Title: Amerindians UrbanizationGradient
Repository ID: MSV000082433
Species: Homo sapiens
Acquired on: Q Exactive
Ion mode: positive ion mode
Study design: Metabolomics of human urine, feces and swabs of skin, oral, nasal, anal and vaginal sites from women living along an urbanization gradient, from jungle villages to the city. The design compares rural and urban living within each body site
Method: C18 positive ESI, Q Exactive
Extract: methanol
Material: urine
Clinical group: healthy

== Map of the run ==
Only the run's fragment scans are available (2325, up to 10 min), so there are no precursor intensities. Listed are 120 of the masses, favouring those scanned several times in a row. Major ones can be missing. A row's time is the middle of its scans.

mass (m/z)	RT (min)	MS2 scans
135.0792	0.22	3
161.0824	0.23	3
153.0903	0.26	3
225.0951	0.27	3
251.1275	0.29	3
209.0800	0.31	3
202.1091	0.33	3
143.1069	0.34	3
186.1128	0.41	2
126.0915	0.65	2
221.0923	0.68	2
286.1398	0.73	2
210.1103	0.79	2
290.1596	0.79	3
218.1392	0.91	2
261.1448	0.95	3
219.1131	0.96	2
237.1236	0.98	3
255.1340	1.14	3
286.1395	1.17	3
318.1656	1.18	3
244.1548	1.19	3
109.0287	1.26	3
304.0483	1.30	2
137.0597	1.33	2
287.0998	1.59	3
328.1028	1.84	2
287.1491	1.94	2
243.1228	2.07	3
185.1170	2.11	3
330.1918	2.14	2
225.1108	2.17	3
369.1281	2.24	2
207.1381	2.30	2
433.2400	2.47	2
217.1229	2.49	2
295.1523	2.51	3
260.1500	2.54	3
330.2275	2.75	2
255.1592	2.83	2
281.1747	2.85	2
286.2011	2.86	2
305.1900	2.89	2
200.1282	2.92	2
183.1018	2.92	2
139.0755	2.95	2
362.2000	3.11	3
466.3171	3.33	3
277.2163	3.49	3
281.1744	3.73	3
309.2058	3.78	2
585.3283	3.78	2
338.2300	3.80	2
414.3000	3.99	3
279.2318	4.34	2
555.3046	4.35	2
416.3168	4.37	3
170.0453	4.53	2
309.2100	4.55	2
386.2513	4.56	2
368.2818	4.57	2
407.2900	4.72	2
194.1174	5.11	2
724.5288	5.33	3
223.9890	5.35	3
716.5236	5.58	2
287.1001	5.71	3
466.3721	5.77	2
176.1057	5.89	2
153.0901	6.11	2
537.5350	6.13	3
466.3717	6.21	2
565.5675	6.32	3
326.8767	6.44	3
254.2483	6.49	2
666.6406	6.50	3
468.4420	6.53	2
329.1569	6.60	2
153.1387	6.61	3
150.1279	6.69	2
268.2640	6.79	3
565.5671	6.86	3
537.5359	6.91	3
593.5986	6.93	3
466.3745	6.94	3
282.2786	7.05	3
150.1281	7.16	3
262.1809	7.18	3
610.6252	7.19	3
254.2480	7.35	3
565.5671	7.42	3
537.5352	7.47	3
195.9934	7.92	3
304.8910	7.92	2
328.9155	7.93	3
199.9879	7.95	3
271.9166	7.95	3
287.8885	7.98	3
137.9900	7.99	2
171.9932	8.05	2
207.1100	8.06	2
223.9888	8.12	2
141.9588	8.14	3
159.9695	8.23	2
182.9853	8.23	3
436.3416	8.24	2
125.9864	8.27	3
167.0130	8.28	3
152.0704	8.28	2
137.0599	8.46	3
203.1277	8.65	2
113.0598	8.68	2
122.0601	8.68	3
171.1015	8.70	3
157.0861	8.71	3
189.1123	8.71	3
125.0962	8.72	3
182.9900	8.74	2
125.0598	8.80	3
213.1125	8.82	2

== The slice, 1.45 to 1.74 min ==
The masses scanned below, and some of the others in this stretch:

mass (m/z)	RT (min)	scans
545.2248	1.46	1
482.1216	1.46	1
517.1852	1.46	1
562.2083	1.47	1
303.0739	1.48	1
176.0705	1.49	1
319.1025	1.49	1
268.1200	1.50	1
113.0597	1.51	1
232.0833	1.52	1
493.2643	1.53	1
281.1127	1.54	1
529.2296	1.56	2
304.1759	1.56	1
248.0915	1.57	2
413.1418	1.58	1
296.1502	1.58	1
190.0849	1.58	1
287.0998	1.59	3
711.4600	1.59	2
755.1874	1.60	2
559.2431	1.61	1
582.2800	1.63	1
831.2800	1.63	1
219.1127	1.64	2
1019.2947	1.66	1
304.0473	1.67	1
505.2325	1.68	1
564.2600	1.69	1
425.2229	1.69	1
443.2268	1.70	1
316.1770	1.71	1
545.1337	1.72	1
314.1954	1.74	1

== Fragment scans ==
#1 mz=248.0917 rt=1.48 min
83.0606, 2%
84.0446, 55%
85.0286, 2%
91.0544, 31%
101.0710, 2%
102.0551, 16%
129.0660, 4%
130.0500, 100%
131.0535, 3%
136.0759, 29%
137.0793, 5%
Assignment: Tentatively N-Phenylacetylglutamic acid, O=C(O)CCC(NC(=O)Cc1ccccc1)C(=O)O or a related isomer (C13H15NO5, [M+H-H2O]+). Estimated probability 0.63. Class: Carboxylic acids and derivatives.
Chance of each structure for C13H15NO5 [M+H-H2O]+:
  N-Phenylacetylglutamic acid, O=C(O)CCC(NC(=O)Cc1ccccc1)C(=O)O, p=45%
  not listed, p=55%

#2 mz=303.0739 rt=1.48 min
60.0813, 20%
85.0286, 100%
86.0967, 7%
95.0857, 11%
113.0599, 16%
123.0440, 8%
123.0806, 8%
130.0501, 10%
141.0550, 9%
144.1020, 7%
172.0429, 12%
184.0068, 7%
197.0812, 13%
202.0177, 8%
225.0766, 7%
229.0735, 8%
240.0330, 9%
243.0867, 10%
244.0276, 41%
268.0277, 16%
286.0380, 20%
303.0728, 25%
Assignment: [M+K]+ of C13H16N2O4, probably Phenylacetylglutamine, NC(=O)CCC(NC(=O)Cc1ccccc1)C(=O)O. Estimated probability 0.88. Class: Carboxylic acids and derivatives. This ion alone may not settle the call.

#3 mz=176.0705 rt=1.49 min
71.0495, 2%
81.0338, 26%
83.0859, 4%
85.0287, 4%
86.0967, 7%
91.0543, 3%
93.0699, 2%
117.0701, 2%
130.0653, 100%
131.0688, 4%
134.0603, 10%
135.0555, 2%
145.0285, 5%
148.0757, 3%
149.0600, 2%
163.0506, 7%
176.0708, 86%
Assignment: Mass differences fit CH2O2 to 130.0653. Tentatively Indole-3-acetic acid, O=C(O)Cc1c[nH]c2ccccc12 or a related isomer (C10H9NO2, [M+H]+). Estimated probability 0.52.
Chance of each structure for C10H9NO2 [M+H]+:
  Indole-3-acetic acid, O=C(O)Cc1c[nH]c2ccccc12, p=45%
  1H-indol-3-ylmethyl formate, O=COCc1c[nH]c2ccccc12, p=4%
  not listed, p=51%

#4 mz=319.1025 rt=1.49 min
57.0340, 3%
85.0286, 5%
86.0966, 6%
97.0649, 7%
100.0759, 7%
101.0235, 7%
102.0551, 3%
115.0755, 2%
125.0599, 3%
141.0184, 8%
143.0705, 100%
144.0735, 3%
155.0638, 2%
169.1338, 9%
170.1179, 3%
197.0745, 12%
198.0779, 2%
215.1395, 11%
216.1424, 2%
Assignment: Mass differences fit C6H8O6 to 143.0705. Likely formula C13H18O9 ([M+H]+, ion C13H19O9+). Estimated probability 0.85.
Chance of each structure for C13H18O9 [M+H]+:
  CCC1OC(C)=C(OC2OC(C(=O)O)C(O)C(O)C2O)C1=O (in silico), p=11%
  CC1=C(OC2OC(C(=O)O)C(O)C(O)C2O)C(=O)CC(C)O1 (in silico), p=4%
  not listed, p=85%

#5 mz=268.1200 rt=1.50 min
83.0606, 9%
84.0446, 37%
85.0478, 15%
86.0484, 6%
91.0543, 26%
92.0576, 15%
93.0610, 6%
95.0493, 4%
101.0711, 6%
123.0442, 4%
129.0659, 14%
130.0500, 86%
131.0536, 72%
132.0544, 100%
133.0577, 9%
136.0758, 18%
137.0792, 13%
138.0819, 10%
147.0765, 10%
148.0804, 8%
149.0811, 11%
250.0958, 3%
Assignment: By mass alone: 130.0500 C5H8NO3+, 101.0711 C4H9N2O+, 91.0543 C7H7+, 84.0446 C4H6NO+, 83.0606 C4H7N2+.

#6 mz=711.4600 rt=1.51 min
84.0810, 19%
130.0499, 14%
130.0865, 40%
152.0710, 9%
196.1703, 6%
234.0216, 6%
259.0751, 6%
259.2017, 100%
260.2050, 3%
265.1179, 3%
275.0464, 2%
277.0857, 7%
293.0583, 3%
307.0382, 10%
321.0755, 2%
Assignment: By mass alone: 152.0710 C8H10NO2+, 130.0499 C5H8NO3+, 84.0810 C5H10N+.

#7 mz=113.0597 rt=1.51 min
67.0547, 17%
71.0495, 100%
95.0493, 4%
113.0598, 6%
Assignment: The ion is C6H9O2+. May be an in-source fragment. Estimated probability 1.00.

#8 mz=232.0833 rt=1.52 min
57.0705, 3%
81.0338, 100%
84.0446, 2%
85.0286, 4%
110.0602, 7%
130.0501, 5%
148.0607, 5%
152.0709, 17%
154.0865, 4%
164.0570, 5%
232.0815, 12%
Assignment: Tentatively N2-(Furan-2-yl)methyl-guanine, O=c1[nH]c(NCc2ccco2)nc2nc[nH]c12 or a related isomer (C10H9N5O2, [M+H]+). Estimated probability 0.62. Class: Imidazopyrimidines.
Chance of each structure for C10H9N5O2 [M+H]+:
  N2-(Furan-2-yl)methyl-guanine, O=c1[nH]c(NCc2ccco2)nc2nc[nH]c12, p=49%
  6-(furan-2-ylmethoxy)-7H-purin-2-amine, Nc1nc(OCc2ccco2)c2[nH]cnc2n1, p=19%
  6-(furan-2-ylmethylamino)-7,9-dihydropurin-8-one, O=c1[nH]c2ncnc(NCc3ccco3)c2[nH]1, p=3%
  2-amino-9-(furan-2-ylmethyl)-1H-purin-6-one, Nc1nc2c(ncn2Cc2ccco2)c(=O)[nH]1, p=3%
  not listed, p=26%

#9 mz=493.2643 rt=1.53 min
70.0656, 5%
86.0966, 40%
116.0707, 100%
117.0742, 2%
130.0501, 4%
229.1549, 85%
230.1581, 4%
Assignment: Ion formula probably C24H37N4O7+. Estimated probability 0.66.

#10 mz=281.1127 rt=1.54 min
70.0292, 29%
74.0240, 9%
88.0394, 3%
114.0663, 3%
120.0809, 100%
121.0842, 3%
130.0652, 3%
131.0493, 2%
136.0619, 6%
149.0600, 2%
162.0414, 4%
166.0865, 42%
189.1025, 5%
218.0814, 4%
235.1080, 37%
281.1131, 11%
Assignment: Mass differences fit CH2O2 to 235.1080. Tentatively beta-aspartyl-phenylalanine, NC(CC(=O)NC(Cc1ccccc1)C(=O)O)C(=O)O (C13H16N2O5, [M+H]+). Estimated probability 0.62.
Chance of each structure for C13H16N2O5 [M+H]+:
  beta-aspartyl-phenylalanine, NC(CC(=O)NC(Cc1ccccc1)C(=O)O)C(=O)O, p=62%
  Asp-Phe, NC(CC(=O)O)C(=O)NC(Cc1ccccc1)C(=O)O, p=5%
  not listed, p=33%

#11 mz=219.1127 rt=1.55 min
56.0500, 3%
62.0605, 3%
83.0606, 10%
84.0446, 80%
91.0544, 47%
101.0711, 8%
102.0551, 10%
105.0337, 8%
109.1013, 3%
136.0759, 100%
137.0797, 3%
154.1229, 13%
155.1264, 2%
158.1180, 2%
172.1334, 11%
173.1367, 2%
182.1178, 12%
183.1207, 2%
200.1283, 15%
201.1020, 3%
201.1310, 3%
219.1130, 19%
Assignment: Likely formula C12H14N2O2 ([M+H]+, ion C12H15N2O2+). Estimated probability 0.85.

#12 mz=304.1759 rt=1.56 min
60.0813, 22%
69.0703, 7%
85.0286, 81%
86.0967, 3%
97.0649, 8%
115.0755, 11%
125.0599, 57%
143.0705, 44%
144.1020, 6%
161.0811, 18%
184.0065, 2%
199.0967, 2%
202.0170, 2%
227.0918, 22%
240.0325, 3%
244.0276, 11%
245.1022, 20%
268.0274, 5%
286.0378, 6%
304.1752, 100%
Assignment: CAR 7:1;O2, C14H25NO6, [M+H]+; acylcarnitine by its class-specific fragments.

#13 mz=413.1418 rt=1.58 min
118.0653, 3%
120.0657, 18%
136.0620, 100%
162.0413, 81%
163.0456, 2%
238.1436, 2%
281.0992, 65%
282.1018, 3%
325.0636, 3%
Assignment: Putatively N6-Threonylcarbamoyladenosine (C15H20N6O8, [M+H]+): CC(O)C(NC(=O)Nc1ncnc2c1ncn2C1OC(CO)C(O)C1O)C(=O)O Regioisomers cannot be ruled out by MS2.

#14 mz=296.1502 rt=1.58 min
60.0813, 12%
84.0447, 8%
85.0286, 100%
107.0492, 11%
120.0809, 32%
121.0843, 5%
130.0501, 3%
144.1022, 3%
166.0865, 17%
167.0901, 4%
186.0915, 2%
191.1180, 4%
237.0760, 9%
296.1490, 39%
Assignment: Likely formula C15H21NO5 ([M+H]+, ion C15H22NO5+). Estimated probability 0.76.
Chance of each structure for C15H21NO5 [M+H]+:
  4-hydroxyphenylacetoylcarnitine, C[N+](C)(C)CC(CC(=O)[O-])OC(=O)Cc1ccc(O)cc1, p=25%
  C[N+](C)(C)CC(CC(=O)[O-])OC(=O)Cc1cccc(O)c1 (in silico), p=3%
  not listed, p=72%

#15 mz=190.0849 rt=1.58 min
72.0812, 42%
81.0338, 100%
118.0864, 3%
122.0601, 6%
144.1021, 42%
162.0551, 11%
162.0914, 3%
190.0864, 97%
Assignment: The ion is C11H12NO2+. Estimated probability 0.99.

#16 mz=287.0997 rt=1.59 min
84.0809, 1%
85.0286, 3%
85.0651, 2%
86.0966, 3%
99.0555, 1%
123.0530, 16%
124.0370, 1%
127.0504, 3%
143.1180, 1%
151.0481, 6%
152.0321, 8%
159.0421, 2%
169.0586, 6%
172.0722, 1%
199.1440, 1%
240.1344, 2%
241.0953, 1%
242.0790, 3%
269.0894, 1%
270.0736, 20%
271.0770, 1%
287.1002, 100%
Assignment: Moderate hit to Phenylacetylglutamine, c1ccc(CC(=O)NC(CCC(N)=O)C(=O)O)cc1; C13H16N2O4 as [M+Na]+. The formula is firmer than the structure. (Organic acids and derivatives > Carboxylic acids and derivatives)

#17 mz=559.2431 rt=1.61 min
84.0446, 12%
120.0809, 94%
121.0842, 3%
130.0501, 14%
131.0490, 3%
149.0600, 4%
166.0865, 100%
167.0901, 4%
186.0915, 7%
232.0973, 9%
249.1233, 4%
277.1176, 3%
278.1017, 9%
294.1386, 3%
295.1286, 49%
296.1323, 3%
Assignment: By mass alone: 130.0501 C5H8NO3+, 120.0809 C8H10N+, 84.0446 C4H6NO+.

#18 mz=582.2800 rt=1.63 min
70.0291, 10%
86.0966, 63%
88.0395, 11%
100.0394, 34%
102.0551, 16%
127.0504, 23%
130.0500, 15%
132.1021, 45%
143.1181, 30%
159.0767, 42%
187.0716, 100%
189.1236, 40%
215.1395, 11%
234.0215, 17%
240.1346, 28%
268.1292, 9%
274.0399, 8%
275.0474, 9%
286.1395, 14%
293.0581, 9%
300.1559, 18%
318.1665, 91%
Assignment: By mass alone: 159.0767 C6H11N2O3+, 127.0504 C5H7N2O2+, 102.0551 C4H8NO2+, 100.0394 C4H6NO2+, 86.0966 C5H12N+.

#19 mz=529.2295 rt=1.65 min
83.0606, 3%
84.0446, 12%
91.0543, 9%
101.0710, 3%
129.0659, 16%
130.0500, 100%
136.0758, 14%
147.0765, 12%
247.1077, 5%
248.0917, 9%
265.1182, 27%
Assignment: Elutes with scan 2, and together they fit one molecule, C13H16N2O4, as [M+K]+ there and [2M+H]+ here. The ion is then C26H33N4O8+.

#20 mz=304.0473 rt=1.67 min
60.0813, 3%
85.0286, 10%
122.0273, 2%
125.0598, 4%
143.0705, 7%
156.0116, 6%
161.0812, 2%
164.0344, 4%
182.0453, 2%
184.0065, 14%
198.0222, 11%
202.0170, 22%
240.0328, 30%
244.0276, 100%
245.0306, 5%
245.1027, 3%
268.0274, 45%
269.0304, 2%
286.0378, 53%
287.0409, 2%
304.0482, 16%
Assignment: Mass differences fit H2O to 286.0378, 2 H2O to 268.0274, C2H4O2 to 244.0276. Likely formula C11H13NO7S ([M+H]+, ion C11H14NO7S+). Estimated probability 0.75.

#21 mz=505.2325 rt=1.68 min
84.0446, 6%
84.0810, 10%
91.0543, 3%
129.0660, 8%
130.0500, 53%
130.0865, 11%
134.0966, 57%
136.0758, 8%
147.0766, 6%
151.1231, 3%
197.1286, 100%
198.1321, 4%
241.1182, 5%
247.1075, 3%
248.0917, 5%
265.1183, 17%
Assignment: By mass alone: 147.0766 C5H11N2O3+, 134.0966 C9H12N+, 130.0500 C5H8NO3+, 129.0660 C5H9N2O2+, 84.0810 C5H10N+.

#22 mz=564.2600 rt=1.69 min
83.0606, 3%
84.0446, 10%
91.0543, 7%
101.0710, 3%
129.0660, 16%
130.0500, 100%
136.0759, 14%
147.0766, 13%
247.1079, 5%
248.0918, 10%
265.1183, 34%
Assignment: By mass alone: 147.0766 C5H11N2O3+, 130.0500 C5H8NO3+, 129.0660 C5H9N2O2+, 91.0543 C7H7+, 84.0446 C4H6NO+.

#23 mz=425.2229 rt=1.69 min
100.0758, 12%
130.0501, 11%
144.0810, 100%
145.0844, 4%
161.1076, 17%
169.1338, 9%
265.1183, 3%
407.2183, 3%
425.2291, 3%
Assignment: By mass alone: 161.1076 C10H13N2+, 144.0810 C10H10N+, 130.0501 C5H8NO3+.

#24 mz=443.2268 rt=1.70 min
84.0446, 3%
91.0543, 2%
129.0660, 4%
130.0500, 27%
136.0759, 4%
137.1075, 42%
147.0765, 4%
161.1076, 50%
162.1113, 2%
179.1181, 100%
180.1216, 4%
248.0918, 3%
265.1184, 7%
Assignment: By mass alone: 161.1076 C10H13N2+, 137.1075 C8H13N2+, 130.0500 C5H8NO3+.

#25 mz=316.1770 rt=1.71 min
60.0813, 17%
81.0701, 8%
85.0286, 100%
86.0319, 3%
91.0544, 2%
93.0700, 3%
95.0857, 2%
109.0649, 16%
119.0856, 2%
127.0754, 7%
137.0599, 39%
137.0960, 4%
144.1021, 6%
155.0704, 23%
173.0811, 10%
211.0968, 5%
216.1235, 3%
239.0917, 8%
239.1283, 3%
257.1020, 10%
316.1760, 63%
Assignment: acylcarnitine; CAR 8:2;O2; C15H25NO6; [M+H]+.

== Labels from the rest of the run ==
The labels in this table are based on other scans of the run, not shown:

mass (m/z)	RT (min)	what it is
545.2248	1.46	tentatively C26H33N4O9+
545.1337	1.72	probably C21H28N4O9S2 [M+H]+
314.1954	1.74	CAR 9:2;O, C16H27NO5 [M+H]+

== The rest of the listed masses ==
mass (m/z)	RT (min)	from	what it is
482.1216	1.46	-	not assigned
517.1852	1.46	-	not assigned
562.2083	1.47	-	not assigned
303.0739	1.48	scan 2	likely Phenylacetylglutamine, C13H16N2O4 [M+K]+
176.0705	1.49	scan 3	tentatively Indole-3-acetic acid or an isomer, C10H9NO2 [M+H]+
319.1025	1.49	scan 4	probably C13H18O9 [M+H]+
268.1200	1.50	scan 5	not assigned
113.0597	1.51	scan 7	C6H9O2+
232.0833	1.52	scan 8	tentatively N2-(Furan-2-yl)methyl-guanine or an isomer, C10H9N5O2 [M+H]+
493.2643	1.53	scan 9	tentatively C24H37N4O7+
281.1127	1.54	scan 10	tentatively beta-aspartyl-phenylalanine, C13H16N2O5 [M+H]+
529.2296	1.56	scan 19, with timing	probably [2M+H]+ of the molecule that gives 303.0739 (likely Phenylacetylglutamine)
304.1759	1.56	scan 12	CAR 7:1;O2, C14H25NO6 [M+H]+
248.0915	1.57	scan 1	tentatively N-Phenylacetylglutamic acid or an isomer, C13H15NO5 [M+H-H2O]+
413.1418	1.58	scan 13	putatively N6-Threonylcarbamoyladenosine, C15H20N6O8 [M+H]+
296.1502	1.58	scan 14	probably C15H21NO5 [M+H]+
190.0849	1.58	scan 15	C11H12NO2+
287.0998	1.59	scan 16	tentatively Phenylacetylglutamine or an isomer, C13H16N2O4 [M+Na]+
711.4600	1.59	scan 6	not assigned
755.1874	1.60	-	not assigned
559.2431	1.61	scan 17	not assigned
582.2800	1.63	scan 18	not assigned
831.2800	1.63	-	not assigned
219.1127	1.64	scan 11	probably C12H14N2O2 [M+H]+
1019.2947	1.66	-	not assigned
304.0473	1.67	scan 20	probably C11H13NO7S [M+H]+
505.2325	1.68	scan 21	not assigned
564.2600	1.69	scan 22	not assigned
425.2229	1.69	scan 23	not assigned
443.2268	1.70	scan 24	not assigned
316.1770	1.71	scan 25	CAR 8:2;O2, C15H25NO6 [M+H]+

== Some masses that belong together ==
- At 1.48 min, 2 masses probably come from one molecule, likely Phenylacetylglutamine (C13H16N2O4): 303.0739 [M+K]+ and 529.2296 [2M+H]+.